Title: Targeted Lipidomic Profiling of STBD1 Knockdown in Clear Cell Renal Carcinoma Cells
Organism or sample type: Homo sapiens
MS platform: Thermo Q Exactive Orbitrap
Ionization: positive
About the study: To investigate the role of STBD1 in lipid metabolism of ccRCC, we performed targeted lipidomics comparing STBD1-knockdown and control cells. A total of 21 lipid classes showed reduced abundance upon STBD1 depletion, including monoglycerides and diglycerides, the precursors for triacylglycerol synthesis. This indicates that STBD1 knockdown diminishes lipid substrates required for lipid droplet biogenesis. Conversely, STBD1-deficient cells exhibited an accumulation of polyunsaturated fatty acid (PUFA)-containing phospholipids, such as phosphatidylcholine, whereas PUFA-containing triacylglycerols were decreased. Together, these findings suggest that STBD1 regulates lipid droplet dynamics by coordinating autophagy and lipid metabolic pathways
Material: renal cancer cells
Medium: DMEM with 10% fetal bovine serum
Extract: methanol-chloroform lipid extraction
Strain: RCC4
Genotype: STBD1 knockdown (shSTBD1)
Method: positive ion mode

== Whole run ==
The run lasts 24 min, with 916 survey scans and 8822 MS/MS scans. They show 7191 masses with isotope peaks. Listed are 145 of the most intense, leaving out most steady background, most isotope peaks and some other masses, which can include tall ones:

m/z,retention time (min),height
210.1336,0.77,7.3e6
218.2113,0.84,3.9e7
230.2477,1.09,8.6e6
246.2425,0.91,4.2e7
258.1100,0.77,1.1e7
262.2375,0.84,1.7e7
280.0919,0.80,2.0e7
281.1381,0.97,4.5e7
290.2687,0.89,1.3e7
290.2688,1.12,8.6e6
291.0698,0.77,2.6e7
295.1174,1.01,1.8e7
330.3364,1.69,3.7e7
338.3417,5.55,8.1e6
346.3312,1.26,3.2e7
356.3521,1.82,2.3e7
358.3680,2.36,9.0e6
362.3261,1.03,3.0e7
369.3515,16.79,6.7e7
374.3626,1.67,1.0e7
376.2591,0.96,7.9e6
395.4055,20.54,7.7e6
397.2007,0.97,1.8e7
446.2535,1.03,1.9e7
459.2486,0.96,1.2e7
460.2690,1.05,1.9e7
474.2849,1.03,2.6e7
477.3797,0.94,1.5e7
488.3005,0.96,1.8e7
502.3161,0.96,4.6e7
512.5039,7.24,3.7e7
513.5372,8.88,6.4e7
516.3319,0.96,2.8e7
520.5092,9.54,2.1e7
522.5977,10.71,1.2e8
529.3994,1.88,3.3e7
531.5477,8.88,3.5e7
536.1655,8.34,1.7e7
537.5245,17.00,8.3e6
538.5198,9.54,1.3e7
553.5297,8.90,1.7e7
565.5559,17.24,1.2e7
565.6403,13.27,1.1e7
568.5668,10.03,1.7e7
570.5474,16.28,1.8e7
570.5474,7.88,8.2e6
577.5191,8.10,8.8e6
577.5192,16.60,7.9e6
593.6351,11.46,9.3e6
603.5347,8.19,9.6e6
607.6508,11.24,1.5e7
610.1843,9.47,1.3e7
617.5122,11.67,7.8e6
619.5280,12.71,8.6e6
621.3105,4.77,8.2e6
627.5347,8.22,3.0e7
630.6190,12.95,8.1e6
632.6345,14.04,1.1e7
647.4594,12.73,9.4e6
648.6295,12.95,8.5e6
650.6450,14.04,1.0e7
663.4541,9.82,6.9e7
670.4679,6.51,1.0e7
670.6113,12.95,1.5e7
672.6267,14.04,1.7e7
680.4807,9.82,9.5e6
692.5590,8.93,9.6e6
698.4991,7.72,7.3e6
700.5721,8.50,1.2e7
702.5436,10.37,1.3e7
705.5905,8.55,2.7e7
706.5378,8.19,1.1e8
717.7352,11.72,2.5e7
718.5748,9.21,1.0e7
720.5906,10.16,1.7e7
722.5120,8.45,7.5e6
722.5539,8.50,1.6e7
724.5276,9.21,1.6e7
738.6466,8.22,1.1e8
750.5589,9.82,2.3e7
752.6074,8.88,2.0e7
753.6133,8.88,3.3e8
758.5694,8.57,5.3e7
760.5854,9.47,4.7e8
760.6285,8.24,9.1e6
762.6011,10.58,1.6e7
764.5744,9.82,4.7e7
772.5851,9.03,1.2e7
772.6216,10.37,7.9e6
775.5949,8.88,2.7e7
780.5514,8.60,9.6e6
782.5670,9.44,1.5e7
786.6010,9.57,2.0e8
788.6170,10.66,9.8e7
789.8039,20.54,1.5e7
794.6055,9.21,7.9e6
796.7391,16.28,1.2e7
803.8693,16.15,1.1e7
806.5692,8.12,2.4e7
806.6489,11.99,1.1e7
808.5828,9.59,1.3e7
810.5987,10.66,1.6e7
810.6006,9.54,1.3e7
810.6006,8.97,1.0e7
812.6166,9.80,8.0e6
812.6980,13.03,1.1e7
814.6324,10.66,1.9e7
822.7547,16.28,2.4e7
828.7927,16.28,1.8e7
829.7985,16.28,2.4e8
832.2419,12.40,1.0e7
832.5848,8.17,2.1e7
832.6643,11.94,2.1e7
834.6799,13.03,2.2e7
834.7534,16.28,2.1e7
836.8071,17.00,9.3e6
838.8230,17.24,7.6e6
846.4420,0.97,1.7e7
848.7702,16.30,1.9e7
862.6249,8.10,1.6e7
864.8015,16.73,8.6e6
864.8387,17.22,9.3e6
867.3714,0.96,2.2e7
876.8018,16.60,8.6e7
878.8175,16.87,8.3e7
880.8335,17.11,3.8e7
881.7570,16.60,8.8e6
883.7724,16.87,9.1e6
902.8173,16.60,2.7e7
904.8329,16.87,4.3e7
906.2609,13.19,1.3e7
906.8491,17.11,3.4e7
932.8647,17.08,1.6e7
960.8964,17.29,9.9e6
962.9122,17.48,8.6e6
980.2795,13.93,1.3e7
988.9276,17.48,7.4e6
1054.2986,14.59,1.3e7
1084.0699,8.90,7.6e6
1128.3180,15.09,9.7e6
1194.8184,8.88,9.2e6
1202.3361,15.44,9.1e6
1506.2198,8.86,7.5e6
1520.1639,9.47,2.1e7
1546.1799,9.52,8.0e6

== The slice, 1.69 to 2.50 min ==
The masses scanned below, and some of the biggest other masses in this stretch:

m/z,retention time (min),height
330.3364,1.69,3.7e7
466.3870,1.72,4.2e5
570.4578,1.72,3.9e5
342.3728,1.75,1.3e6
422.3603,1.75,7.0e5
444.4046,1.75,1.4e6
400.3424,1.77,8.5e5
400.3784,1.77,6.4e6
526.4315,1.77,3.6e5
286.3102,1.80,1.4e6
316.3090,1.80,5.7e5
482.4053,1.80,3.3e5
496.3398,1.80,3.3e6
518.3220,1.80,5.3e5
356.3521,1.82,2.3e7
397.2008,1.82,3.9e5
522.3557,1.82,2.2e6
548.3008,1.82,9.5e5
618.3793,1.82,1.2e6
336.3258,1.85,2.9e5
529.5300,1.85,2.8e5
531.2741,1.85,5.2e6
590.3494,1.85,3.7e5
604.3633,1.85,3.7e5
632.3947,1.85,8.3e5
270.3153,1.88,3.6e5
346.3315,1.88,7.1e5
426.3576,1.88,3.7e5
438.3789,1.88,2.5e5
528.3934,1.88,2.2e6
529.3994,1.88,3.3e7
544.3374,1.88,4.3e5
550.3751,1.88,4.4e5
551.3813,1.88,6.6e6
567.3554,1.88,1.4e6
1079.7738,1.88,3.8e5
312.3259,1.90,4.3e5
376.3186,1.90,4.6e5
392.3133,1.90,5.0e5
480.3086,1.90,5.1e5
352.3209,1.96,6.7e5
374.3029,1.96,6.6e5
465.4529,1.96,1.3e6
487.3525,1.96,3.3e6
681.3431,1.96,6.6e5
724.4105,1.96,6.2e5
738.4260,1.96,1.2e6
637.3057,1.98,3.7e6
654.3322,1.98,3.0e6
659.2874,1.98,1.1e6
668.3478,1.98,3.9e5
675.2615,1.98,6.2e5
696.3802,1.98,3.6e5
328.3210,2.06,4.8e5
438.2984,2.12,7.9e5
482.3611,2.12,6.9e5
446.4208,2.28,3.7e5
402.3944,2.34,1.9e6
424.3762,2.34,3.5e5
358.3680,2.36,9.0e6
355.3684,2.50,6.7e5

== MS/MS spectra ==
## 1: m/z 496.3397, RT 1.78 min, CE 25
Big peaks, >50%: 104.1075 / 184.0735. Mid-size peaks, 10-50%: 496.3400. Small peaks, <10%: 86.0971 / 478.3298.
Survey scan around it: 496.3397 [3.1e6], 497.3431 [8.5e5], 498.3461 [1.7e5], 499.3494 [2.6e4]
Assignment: lysophosphatidylcholine; LPC 16:0; C24H50NO7P; [M+H]+.
Fragment ions: 86.0971 C5H12N+; 104.1075 C5H14NO+; 184.0735 C5H15NO4P+; 496.3400 C24H51NO7P+ (precursor)

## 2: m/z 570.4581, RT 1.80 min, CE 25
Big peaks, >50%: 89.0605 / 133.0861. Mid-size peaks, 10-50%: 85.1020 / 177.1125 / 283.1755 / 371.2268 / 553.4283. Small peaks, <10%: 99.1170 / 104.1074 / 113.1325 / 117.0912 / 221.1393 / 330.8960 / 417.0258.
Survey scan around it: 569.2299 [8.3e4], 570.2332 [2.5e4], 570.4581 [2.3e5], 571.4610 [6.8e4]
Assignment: Likely formula C29H60O9 ([M+NH4]+, ion C29H64NO9+). Class: Organooxygen compounds.
Structure candidates for C29H60O9 [M+NH4]+, most likely first: 0.26 CCCCCCCCCCCC(C)OCCOCCOCCOCCOCCOCCOCCOCCO; 0.14 CCCCCCCCCCCCCOCCOCCOCCOCCOCCOCCOCCOCCO; 0.04 CCCCCCCCCCC(CC)OCCOCCOCCOCCOCCOCCOCCOCCO (in silico); 0.03 CCCCCCC(CCCCCC)OCCOCCOCCOCCOCCOCCOCCOCCO (in silico); 0.53 something else
Fragment ions: 85.1020 C6H13+; 89.0605 C4H9O2+; 99.1170 C7H15+; 113.1325 C8H17+; 117.0912 C6H13O2+; 133.0861 C6H13O3+; 177.1125 C8H17O4+; 221.1393 C10H21O5+

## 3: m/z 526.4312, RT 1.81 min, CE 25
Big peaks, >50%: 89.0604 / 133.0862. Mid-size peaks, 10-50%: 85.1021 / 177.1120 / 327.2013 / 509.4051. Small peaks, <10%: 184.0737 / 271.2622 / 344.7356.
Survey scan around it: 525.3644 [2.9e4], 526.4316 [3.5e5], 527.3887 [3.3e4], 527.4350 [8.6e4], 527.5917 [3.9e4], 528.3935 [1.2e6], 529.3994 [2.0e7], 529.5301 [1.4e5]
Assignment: Likely formula C27H56O8 ([M+NH4]+, ion C27H60NO8+). Class: Organooxygen compounds.
Structure candidates for C27H56O8 [M+NH4]+, most likely first: 0.19 CCCCCCCCCCCCCOCCOCCOCCOCCOCCOCCOCCO; 0.10 CCCCCCCCCCCC(C)OCCOCCOCCOCCOCCOCCOCCO (in silico); 0.71 something else
Fragment ions: 85.1021 C6H13+

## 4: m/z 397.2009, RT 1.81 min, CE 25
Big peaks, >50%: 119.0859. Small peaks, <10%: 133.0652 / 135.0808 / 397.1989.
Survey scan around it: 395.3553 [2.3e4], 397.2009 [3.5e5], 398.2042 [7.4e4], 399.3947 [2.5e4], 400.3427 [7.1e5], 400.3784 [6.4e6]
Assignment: Ion formula C24H29O5+; adduct and structure open.
Fragment ions: 119.0859 C9H11+; 133.0652 C9H9O+; 135.0808 C9H11O+; 397.1989 C24H29O5+ (precursor)

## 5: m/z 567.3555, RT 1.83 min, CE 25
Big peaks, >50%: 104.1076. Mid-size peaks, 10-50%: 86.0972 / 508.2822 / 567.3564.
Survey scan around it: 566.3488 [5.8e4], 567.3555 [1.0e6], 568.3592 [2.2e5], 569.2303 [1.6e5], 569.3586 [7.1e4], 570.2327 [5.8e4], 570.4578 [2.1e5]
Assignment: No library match. No formula scored well. By mass alone: 104.1076 C5H14NO+, 86.0972 C5H12N+.

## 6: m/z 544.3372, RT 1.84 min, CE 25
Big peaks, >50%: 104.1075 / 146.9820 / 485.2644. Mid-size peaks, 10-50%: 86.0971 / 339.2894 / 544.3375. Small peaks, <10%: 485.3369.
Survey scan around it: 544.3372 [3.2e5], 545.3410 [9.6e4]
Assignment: LPC 18:1, C26H52NO7P, [M+Na]+ (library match). The chain is known only by its carbons and double bonds.
Fragment ions: 86.0971 C5H12N+; 104.1075 C5H14NO+; 146.9820 C2H5NaO4P+; 339.2894 C19H40NaO3+; 544.3375 C26H52NNaO7P+ (precursor)

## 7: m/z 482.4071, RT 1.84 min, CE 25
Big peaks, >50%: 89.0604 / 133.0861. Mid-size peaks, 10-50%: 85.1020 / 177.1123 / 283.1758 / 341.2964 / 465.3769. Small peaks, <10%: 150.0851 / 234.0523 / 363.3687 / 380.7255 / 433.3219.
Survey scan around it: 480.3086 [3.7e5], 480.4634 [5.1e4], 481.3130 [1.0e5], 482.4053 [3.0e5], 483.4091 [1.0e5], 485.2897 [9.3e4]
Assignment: Likely formula C25H52O7 ([M+NH4]+, ion C25H56NO7+).
Fragment ions: 85.1020 C6H13+; 283.1758 C12H27O7+

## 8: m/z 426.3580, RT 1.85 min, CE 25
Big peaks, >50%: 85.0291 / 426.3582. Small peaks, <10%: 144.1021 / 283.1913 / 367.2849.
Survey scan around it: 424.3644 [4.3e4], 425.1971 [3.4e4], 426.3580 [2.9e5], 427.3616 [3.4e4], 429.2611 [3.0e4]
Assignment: Ion formula C25H48NO4+; adduct and structure open. Class: Fatty Acyls.
Fragment ions: 85.0291 C4H5O2+; 144.1021 C7H14NO2+; 283.1913 C16H27O4+; 367.2849 C22H39O4+; 426.3582 C25H48NO4+ (precursor)

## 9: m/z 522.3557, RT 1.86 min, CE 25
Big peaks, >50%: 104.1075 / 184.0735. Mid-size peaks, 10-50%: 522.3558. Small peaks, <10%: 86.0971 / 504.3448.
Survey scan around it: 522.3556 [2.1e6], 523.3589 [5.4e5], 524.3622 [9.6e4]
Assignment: Elutes with scan 6, and the two masses fit one molecule, C26H52NO7P, as [M+Na]+ there and [M+H]+ here. Fragments are those of a lysophosphatidylcholine. Mass fits LPC 18:1, C26H52NO7P, as [M+H]+. Double-bond position and branching are not determined.
Fragment ions: 86.0971 C5H12N+; 104.1075 C5H14NO+; 184.0735 C5H15NO4P+; 522.3558 C26H53NO7P+ (precursor)

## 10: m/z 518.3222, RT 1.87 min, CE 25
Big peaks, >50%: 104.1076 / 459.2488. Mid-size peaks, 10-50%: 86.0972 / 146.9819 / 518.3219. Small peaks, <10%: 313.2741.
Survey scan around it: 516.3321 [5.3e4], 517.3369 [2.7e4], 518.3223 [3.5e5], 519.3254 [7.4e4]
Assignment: Comes out with scan 1, and together they fit one molecule, C24H50NO7P, as [M+H]+ there and [M+Na]+ here. [M+Na]+ of LPC 16:0, C24H50NO7P; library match, given at the level the spectrum supports.
Fragment ions: 86.0972 C5H12N+; 104.1076 C5H14NO+; 146.9819 C2H5NaO4P+; 518.3219 C24H50NNaO7P+ (precursor)

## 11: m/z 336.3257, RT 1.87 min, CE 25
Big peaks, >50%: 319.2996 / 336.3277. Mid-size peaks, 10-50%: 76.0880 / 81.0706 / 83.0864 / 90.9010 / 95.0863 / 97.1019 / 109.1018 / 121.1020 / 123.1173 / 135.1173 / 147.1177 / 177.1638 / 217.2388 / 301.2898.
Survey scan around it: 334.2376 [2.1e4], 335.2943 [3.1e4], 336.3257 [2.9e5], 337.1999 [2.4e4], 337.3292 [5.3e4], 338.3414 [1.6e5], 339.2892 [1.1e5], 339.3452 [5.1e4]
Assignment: Ion formula C22H42NO+; adduct and structure open.
Fragment ions: 81.0706 C6H9+; 83.0864 C6H11+; 95.0863 C7H11+; 97.1019 C7H13+; 109.1018 C8H13+; 121.1020 C9H13+; 123.1173 C9H15+; 135.1173 C10H15+; 147.1177 C11H15+; 177.1638 C13H21+; 301.2898 C22H37+; 336.3277 C22H42NO+ (precursor)

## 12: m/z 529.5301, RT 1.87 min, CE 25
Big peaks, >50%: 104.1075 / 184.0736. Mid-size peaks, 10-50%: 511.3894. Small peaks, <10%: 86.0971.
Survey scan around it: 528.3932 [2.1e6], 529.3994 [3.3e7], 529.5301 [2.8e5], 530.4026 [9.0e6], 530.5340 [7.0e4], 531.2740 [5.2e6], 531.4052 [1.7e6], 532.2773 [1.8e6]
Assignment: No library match. No formula scored well. By mass alone: 104.1075 C5H14NO+, 86.0971 C5H12N+. The spectrum may be mixed.

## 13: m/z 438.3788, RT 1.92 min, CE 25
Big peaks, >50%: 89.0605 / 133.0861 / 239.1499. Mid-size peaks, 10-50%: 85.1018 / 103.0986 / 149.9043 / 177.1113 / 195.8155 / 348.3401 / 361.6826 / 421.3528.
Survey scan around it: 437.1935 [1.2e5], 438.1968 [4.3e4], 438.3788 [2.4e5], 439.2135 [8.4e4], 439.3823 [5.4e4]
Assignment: Likely formula C23H48O6 ([M+NH4]+, ion C23H52NO6+).
Fragment ions: 85.1018 C6H13+; 239.1499 C10H23O6+

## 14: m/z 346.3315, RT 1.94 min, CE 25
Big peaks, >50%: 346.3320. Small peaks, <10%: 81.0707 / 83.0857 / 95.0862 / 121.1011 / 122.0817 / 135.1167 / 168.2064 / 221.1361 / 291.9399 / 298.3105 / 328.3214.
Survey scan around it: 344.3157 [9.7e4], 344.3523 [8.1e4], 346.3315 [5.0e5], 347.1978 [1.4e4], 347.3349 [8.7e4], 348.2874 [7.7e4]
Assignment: Ion formula C20H44NO3+; adduct and structure open.

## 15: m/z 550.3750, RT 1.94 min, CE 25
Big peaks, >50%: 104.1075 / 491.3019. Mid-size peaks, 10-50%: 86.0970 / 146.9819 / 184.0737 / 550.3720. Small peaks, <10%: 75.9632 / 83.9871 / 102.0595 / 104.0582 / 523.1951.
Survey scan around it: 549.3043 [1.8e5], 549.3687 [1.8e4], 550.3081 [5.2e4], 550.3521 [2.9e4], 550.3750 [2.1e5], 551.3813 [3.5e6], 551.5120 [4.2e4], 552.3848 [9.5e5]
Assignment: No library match. No formula scored well. By mass alone: 104.1075 C5H14NO+, 86.0970 C5H12N+.

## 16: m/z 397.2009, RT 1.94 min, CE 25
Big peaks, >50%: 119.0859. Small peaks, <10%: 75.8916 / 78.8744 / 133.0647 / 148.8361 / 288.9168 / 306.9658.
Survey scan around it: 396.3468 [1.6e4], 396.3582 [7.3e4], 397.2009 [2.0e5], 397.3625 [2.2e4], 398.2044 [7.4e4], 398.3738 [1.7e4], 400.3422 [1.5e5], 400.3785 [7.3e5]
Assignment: Best ion formula, uncertain: C24H29O5+.
Fragment ions: 119.0859 C9H11+; 133.0647 C9H9O+

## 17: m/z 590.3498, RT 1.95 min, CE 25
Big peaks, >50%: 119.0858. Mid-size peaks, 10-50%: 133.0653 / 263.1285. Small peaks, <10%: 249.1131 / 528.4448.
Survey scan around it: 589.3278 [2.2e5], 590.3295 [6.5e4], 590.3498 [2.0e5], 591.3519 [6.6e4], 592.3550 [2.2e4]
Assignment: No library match. Ranked ion formulas (unconfirmed): C36H48NO6+, score 0.09. By mass alone: 119.0858 C9H11+.

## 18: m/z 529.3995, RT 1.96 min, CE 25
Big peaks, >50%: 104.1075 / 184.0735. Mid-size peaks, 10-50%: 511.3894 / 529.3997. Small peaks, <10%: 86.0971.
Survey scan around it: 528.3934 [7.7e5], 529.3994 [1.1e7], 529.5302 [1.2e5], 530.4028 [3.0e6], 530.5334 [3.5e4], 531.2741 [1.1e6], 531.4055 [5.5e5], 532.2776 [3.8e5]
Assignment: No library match. Ranked ion formulas (unconfirmed): C25H58N2O7P+, score 0.24. By mass alone: 104.1075 C5H14NO+, 86.0971 C5H12N+.

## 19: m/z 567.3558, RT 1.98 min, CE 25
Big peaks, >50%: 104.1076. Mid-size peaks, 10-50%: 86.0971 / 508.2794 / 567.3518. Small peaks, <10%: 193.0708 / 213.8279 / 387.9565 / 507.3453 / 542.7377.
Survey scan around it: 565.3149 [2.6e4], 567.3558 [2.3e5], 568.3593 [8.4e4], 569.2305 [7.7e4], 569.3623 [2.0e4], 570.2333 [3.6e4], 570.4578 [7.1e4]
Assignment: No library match. No formula scored well. By mass alone: 104.1076 C5H14NO+, 86.0971 C5H12N+.

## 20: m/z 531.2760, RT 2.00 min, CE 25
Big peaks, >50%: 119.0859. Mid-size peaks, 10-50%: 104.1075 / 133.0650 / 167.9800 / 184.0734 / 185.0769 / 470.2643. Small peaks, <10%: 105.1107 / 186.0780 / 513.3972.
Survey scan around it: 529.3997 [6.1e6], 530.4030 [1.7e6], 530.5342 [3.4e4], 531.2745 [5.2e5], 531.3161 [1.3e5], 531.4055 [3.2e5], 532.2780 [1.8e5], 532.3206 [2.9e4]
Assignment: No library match. No formula scored well. By mass alone: 119.0859 C9H11+, 104.1075 C5H14NO+.

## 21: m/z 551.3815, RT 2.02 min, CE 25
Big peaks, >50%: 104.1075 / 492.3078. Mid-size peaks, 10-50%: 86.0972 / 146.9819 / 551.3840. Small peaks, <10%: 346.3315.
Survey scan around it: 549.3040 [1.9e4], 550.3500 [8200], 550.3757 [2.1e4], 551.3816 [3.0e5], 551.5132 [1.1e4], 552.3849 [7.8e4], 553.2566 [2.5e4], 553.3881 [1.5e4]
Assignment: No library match. No formula scored well. By mass alone: 104.1075 C5H14NO+, 86.0972 C5H12N+.

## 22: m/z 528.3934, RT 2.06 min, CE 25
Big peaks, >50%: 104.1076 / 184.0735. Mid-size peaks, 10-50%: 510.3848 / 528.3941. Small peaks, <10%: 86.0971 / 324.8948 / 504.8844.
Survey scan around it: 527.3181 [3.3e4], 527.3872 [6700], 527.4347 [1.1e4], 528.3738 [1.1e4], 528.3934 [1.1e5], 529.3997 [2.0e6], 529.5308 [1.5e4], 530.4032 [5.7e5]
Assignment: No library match. No formula scored well. Precursor loses H2O to 510.3848. By mass alone: 104.1076 C5H14NO+, 86.0971 C5H12N+.

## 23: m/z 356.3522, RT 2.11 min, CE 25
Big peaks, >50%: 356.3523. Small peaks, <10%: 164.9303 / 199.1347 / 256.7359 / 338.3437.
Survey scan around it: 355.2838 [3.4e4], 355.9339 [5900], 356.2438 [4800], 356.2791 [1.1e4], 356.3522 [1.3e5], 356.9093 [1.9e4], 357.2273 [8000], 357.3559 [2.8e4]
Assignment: Ion formula C22H46NO2+; adduct and structure open.

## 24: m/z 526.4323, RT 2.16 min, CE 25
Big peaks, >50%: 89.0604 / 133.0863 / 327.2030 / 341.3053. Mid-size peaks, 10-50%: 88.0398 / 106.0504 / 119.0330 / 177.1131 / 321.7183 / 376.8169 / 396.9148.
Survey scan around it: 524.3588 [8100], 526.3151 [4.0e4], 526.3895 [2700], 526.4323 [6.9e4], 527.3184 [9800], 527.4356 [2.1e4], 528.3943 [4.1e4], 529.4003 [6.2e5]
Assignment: Best ion formula, uncertain: C27H60NO8+.
Fragment ions: 327.2030 C14H31O8+

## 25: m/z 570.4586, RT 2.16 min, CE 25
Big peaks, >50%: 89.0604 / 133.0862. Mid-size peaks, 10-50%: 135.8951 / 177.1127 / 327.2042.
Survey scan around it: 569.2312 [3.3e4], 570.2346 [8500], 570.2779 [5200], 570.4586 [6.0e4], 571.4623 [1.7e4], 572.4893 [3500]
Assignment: Best ion formula, uncertain: C29H64NO9+.
Fragment ions: 89.0604 C4H9O2+; 133.0862 C6H13O3+; 177.1127 C8H17O4+; 327.2042 C14H31O8+

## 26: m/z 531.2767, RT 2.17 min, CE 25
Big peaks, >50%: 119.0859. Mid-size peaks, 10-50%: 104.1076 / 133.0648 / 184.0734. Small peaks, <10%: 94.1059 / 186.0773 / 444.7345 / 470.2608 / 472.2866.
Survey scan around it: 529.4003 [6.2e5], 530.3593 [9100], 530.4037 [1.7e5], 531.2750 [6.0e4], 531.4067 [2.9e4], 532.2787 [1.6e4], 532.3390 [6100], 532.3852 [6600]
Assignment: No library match. Ranked ion formulas (unconfirmed): C24H44N4O5PS+, score 0.67. If right, neutral C24H43N4O5PS, [M+H]+. Under C24H44N4O5PS+: assigned ions: 470.2608 C23H41N3O3PS+, 119.0859 C9H11+, 104.1076 C5H14NO+.

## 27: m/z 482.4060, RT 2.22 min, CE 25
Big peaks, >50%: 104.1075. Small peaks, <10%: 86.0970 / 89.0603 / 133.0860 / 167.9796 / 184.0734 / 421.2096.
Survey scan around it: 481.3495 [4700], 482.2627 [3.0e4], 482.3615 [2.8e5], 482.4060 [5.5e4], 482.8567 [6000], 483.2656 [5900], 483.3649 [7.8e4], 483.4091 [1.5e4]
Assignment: Best ion formula, uncertain: C25H56NO7+. The spectrum may be mixed.

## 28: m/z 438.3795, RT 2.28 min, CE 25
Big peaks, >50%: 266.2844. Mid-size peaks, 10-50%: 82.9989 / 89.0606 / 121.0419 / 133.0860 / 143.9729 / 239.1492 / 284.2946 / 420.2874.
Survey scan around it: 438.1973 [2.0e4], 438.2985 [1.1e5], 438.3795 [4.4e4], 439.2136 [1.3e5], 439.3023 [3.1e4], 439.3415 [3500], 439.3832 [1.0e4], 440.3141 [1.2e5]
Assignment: Best ion formula, uncertain: C23H52NO6+. This scan alone may not settle the call. The spectrum may be mixed.

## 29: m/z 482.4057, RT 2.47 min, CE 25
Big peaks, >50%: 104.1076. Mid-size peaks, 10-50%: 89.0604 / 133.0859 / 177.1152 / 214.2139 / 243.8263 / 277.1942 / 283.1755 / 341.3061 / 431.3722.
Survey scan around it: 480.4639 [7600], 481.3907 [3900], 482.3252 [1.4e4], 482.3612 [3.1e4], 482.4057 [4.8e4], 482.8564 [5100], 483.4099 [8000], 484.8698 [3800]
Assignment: Best ion formula, uncertain: C25H56NO7+. The spectrum may be mixed.
Fragment ions: 177.1152 C11H15NO+•

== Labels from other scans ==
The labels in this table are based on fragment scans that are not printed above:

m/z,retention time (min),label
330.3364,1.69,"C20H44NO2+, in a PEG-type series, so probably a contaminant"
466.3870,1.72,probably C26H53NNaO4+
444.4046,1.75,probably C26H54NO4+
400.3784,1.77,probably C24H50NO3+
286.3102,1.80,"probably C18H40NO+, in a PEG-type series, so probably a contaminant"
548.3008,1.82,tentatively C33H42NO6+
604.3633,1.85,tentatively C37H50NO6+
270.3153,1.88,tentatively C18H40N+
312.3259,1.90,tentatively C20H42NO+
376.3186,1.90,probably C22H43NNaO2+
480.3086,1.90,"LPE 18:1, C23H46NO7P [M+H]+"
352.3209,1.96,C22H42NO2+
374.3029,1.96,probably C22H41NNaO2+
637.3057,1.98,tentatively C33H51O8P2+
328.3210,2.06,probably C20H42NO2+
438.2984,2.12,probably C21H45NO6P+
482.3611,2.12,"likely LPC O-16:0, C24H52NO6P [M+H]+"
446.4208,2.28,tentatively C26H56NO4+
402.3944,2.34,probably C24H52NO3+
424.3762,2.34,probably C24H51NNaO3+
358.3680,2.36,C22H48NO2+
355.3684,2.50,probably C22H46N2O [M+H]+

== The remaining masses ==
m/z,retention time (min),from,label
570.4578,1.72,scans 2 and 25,probably C29H60O9 [M+NH4]+
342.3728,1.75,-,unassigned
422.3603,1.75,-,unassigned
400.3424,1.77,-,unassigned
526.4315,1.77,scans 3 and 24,probably C27H56O8 [M+NH4]+
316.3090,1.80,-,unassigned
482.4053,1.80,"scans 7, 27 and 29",probably C25H52O7 [M+NH4]+
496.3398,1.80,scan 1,"LPC 16:0, C24H50NO7P [M+H]+"
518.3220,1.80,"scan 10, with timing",probably [M+Na]+ of the molecule that gives 496.3398 (LPC 16:0)
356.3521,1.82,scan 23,probably C22H46NO2+
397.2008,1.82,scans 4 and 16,C24H29O5+
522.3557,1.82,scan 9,"LPC 18:1, C26H52NO7P [M+H]+"
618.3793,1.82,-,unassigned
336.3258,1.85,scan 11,C22H42NO+
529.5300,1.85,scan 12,unassigned
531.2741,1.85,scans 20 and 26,unassigned
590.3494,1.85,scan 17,unassigned
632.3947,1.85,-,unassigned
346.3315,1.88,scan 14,probably C20H44NO3+
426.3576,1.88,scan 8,C25H48NO4+
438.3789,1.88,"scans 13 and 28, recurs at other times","probably C23H48O6 [M+NH4]+ (perhaps background, or a peak's tail)"
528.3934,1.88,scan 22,unassigned
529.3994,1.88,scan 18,unassigned
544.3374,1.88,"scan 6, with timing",probably [M+Na]+ of the molecule that gives 522.3557 (LPC 18:1)
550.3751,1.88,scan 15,unassigned
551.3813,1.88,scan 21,unassigned
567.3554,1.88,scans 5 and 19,unassigned
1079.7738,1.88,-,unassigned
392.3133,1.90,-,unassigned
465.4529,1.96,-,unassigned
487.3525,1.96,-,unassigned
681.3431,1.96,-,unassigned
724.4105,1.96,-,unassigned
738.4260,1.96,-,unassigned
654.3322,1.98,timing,probably [M+NH4]+ of the molecule that gives 637.3057 (tentatively C33H50O8P2)
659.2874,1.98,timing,probably [M+Na]+ of the molecule that gives 637.3057 (tentatively C33H50O8P2)
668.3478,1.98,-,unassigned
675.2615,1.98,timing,probably [M+K]+ of the molecule that gives 637.3057 (tentatively C33H50O8P2)
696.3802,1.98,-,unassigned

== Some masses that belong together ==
- At 1.80 min, 2 masses probably come from one molecule, LPC 16:0 (C24H50NO7P): 496.3398 [M+H]+ and 518.3220 [M+Na]+.
- At 1.82 min, 2 masses probably come from one molecule, LPC 18:1 (C26H52NO7P): 522.3557 [M+H]+ and 544.3374 [M+Na]+.
- At 1.98 min, 4 masses probably come from one molecule, C33H50O8P2: 637.3057 [M+H]+, 659.2874 [M+Na]+, 654.3322 [M+NH4]+ and 675.2615 [M+K]+.